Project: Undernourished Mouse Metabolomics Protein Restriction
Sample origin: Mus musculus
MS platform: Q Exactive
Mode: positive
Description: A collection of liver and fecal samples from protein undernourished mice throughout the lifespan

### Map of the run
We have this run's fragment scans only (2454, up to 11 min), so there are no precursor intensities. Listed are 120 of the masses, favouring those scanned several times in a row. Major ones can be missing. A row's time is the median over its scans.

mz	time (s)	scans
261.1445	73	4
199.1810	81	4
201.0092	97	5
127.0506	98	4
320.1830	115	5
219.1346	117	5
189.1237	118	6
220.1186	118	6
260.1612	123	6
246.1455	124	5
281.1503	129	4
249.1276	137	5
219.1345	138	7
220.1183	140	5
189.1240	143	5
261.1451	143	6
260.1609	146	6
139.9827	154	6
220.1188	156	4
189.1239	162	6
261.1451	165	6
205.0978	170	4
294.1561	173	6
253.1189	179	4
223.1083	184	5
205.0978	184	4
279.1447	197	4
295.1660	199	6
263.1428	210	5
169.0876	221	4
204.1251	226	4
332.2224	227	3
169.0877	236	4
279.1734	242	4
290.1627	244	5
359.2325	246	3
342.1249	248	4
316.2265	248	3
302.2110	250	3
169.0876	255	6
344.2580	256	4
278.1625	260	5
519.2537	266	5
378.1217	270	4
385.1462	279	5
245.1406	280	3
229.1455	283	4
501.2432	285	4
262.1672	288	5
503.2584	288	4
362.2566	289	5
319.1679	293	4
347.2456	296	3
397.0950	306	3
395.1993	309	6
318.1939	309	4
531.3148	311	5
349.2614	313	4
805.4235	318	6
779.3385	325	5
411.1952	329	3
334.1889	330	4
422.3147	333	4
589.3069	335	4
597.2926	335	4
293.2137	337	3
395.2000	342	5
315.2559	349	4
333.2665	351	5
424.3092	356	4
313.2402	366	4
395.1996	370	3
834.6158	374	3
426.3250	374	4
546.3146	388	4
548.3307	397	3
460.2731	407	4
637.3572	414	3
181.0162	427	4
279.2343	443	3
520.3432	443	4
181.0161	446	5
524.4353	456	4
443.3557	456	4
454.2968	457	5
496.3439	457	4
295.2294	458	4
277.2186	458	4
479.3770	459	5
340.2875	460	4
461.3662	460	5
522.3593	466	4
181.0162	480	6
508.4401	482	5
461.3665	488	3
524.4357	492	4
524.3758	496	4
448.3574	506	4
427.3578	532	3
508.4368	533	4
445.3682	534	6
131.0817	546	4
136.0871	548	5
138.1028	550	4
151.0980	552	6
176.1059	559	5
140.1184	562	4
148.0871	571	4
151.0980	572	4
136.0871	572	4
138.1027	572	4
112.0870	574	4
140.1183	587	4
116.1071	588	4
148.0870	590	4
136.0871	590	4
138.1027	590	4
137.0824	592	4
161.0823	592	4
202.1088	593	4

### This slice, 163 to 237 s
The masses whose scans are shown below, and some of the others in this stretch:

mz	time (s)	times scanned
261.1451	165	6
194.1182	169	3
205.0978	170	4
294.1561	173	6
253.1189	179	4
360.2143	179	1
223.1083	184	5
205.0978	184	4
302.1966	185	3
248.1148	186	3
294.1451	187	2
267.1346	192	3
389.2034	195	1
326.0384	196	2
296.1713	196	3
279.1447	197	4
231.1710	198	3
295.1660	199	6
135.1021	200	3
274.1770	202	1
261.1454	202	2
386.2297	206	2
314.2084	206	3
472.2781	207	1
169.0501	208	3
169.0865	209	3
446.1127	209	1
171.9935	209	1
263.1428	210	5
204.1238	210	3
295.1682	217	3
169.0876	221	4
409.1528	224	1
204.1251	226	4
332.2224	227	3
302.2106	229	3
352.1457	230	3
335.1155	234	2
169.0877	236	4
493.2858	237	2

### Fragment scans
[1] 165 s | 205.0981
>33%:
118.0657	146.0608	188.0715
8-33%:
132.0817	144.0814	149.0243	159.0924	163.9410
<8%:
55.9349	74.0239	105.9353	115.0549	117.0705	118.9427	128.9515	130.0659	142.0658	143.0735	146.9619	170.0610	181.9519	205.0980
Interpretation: Putatively Tryptophan (C11H12N2O2, [M+H]+): NC(Cc1c[nH]c2ccccc12)C(=O)O

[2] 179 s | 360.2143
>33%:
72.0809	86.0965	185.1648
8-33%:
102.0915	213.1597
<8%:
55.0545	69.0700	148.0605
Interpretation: Ion C16H30N3O6+, likely [M+H]+ of C16H29N3O6; structure open. (p = 0.98).
Ranked candidates for C16H29N3O6 [M+H]+:
  Ile-Val-Glu, CCC(C)C(N)C(=O)NC(C(=O)NC(CCC(=O)O)C(=O)O)C(C)C, p=0.48
  Leu-Val-Glu, CC(C)CC(N)C(=O)NC(C(=O)NC(CCC(=O)O)C(=O)O)C(C)C, p=0.06
  Val-Ile-Glu, CCC(C)C(NC(=O)C(N)C(C)C)C(=O)NC(CCC(=O)O)C(=O)O, p=0.04
  not listed, p=0.42

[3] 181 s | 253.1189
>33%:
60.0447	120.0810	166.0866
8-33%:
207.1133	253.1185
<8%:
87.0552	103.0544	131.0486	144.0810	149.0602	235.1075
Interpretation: Tentative: Ser-phe (C12H16N2O4, [M+H]+), NC(CO)C(=O)NC(Cc1ccccc1)C(=O)O, or a close isomer.

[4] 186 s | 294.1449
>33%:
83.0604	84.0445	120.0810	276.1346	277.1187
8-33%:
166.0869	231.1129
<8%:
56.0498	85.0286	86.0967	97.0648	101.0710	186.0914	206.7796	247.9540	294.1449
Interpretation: Precursor loses NH3 to 277.1187, H2O to 276.1346. By mass alone: 120.0810 C8H10N+, 101.0710 C4H9N2O+, 84.0445 C4H6NO+, 83.0604 C4H7N2+, 56.0498 C3H6N+. Often a marker: 120.0810 (phenylalanine immonium), 84.0445 (glutamate or glutamine fragment); isomers are possible. Ranked ion formulas (unconfirmed): C12H21N3NaO4+ 0.71. If right, neutral C12H21N3O4, [M+Na]+.

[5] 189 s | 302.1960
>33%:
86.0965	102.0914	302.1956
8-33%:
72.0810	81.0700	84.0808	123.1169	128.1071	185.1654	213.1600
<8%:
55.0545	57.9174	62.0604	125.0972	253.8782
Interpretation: By mass alone: 86.0965 C5H12N+, 84.0808 C5H10N+, 81.0700 C6H9+, 72.0810 C4H10N+, 62.0604 C2H8NO+. Often a marker: 86.0965 (leucine or isoleucine immonium), 84.0808 (lysine or pipecolate immonium); isomers are possible.

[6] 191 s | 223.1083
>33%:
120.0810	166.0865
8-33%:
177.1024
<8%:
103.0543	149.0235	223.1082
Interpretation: Putatively Glycyl-L-phenylalanine (C11H14N2O3, [M+H]+): c1(CC(NC(=O)CN)C(=O)O)ccccc1

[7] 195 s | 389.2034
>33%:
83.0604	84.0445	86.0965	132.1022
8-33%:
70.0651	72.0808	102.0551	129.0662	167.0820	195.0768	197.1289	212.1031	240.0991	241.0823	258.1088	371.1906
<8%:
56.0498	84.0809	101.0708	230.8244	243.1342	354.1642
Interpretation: Peaks explained: 86.0965 C5H12N+, 84.0445 C4H6NO+. [M+H]+ of C16H28N4O7; a weak lead is Gln-Glu-Leu, CC(C)CC(NC(=O)C(CCC(=O)O)NC(=O)C(N)CCC(N)=O)C(=O)O or something close to it. (p = 0.50). Class: Carboxylic acids and derivatives.
Ranked candidates for C16H28N4O7 [M+H]+:
  Gln-Glu-Leu, CC(C)CC(NC(=O)C(CCC(=O)O)NC(=O)C(N)CCC(N)=O)C(=O)O, p=0.34
  Gln-Glu-Ile, CCC(C)C(NC(=O)C(CCC(=O)O)NC(=O)C(N)CCC(N)=O)C(=O)O, p=0.09
  Glu-Gln-Leu, CC(C)CC(NC(=O)C(CCC(N)=O)NC(=O)C(N)CCC(=O)O)C(=O)O, p=0.08
  not listed, p=0.49

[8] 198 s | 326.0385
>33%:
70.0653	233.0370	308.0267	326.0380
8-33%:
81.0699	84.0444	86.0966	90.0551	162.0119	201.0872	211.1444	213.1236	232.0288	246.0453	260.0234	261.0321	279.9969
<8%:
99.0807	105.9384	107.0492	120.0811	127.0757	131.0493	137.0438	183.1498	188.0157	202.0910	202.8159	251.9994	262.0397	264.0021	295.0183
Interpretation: Precursor loses H2O to 308.0267, C2H6O to 279.9969. [M+H]+ of C11H11N5O3S2; best candidate, uncertain: Urothion, CSc1c(C(O)CO)sc2nc3nc(N)[nH]c(=O)c3nc12. (p = 0.67).
Ranked candidates for C11H11N5O3S2 [M+H]+:
  Urothion, CSc1c(C(O)CO)sc2nc3nc(N)[nH]c(=O)c3nc12, p=0.67
  not listed, p=0.33

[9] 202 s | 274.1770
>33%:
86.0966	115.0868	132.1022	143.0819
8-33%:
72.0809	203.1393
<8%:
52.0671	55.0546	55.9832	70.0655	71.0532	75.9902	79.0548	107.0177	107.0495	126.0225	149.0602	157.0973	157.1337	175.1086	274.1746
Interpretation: Ion C12H24N3O4+, likely [M+H]+ of C12H23N3O4; structure open. (p = 0.75).
Ranked candidates for C12H23N3O4 [M+H]+:
  Ala-Ala-Leu, CC(C)CC(NC(=O)C(C)NC(=O)C(C)N)C(=O)O, p=0.21
  Ala-Ala-Ile, CCC(C)C(NC(=O)C(C)NC(=O)C(C)N)C(=O)O, p=0.06
  not listed, p=0.73

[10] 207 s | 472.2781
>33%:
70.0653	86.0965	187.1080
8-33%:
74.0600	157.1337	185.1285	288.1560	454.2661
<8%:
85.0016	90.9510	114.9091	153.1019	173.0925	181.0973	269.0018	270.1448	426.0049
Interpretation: Precursor loses H2O to 454.2661. Assigned product ions: 288.1560 C12H22N3O5+, 86.0965 C5H12N+, 70.0653 C4H8N+. Ion C21H38N5O7+, likely [M+H]+ of C21H37N5O7; structure open. (p = 0.87)

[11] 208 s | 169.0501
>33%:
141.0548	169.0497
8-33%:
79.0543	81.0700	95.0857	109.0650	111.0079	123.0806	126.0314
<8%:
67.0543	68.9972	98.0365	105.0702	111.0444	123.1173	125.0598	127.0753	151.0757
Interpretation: Precursor loses CO to 141.0548. [M+H]+ of C8H8O4; best candidate, uncertain: 2,6-Dimethoxyquinone, COC1=CC(=O)C=C(OC)C1=O. (p = 0.69).
Ranked candidates for C8H8O4 [M+H]+:
  2,6-Dimethoxyquinone, COC1=CC(=O)C=C(OC)C1=O, p=0.69
  2,5-Dimethoxy-1,4-benzoquinone, COC1=CC(=O)C(OC)=CC1=O, p=0.08
  4,5-dimethoxycyclohexa-3,5-diene-1,2-dione, COC1=CC(=O)C(=O)C=C1OC, p=0.07
  3,5-dimethoxycyclohexa-3,5-diene-1,2-dione, COC1=CC(=O)C(=O)C(OC)=C1, p=0.03
  not listed, p=0.13

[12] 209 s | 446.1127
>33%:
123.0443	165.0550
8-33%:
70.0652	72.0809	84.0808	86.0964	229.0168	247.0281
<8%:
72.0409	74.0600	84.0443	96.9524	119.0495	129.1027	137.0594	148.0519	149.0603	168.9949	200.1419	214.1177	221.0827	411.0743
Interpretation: By mass alone: 86.0964 C5H12N+, 84.0808 C5H10N+, 72.0809 C4H10N+, 70.0652 C4H8N+. Often a marker: 86.0964 (leucine or isoleucine immonium); isomers are possible.

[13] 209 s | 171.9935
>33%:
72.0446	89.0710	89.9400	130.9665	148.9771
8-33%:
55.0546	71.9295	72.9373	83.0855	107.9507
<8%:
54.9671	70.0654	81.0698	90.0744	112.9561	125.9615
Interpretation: Likely inorganic or metal-containing ion. (p = 0.80)

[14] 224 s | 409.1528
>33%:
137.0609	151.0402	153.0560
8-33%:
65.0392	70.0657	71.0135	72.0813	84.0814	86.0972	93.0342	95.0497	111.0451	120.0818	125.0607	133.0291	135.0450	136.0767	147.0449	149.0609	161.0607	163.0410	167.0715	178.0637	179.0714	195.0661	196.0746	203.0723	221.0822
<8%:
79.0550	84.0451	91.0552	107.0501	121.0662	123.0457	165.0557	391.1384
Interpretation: By mass alone: 120.0818 C8H10N+, 86.0972 C5H12N+, 84.0814 C5H10N+, 72.0813 C4H10N+, 71.0135 C3H3O2+. Often a marker: 120.0818 (phenylalanine immonium), 86.0972 (leucine or isoleucine immonium); isomers are possible. Ranked ion formulas (unconfirmed): C21H21N4O5+ 0.15.

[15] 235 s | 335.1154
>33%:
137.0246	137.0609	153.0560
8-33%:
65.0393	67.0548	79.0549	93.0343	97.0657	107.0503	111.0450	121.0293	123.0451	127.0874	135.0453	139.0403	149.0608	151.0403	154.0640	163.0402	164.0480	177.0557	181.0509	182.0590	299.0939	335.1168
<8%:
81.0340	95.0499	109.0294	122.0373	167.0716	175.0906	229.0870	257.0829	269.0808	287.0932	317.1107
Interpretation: Ion C17H19O7+, likely [M+H]+ of C17H18O7; structure open. (p = 0.82).
Ranked candidates for C17H18O7 [M+H]+:
  COc1cc(CO)ccc1OC(CO)C(=O)c1ccc(O)c(O)c1 (in silico), p=0.19
  not listed, p=0.81

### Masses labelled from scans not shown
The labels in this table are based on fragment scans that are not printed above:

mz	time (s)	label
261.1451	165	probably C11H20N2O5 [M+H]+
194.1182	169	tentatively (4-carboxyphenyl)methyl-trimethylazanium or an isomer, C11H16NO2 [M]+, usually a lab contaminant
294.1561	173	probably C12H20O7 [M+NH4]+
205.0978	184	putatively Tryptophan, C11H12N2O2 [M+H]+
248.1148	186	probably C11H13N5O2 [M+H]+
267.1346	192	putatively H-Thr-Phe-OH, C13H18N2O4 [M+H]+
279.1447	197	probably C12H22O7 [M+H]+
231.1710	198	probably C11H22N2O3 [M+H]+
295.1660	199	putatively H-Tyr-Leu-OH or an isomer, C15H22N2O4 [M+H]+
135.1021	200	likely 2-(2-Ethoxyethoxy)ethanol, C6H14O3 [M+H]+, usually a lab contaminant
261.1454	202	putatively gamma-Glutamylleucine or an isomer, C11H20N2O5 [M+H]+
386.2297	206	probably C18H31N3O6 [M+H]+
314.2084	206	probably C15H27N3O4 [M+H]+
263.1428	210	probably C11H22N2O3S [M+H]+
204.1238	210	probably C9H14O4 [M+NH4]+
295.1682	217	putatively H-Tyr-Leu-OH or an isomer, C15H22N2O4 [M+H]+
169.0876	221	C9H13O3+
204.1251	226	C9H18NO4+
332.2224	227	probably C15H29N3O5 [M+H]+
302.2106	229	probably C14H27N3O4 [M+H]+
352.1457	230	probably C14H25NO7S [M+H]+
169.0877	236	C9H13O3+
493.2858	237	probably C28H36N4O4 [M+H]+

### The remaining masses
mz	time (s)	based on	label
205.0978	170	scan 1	putatively Tryptophan, C11H12N2O2 [M+H]+
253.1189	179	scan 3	tentatively Ser-phe or an isomer, C12H16N2O4 [M+H]+
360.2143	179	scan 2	probably C16H29N3O6 [M+H]+
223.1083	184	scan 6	putatively Glycyl-L-phenylalanine, C11H14N2O3 [M+H]+
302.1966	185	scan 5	no label
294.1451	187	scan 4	no label
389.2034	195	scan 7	tentatively Gln-Glu-Leu or an isomer, C16H28N4O7 [M+H]+
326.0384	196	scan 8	tentatively Urothion, C11H11N5O3S2 [M+H]+
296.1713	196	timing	probably [M+NH4]+ of the molecule that gives 279.1447 (C12H22O7)
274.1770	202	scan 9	probably C12H23N3O4 [M+H]+
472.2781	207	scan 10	probably C21H37N5O7 [M+H]+
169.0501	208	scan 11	tentatively 2,6-Dimethoxyquinone, C8H8O4 [M+H]+
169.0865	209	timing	probably [M+H-H2O]+ of the molecule that gives 204.1238 (C9H14O4)
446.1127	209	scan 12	no label
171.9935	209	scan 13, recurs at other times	probably an inorganic or metal-containing ion (perhaps background, or a peak's tail)
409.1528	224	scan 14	no label
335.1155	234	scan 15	probably C17H18O7 [M+H]+

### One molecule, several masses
- At 197 s, 2 masses probably come from one molecule, C12H22O7: 279.1447 [M+H]+ and 296.1713 [M+NH4]+.
- At 210 s, 2 masses probably come from one molecule, C9H14O4: 204.1238 [M+NH4]+ and 169.0865 [M+H-H2O]+.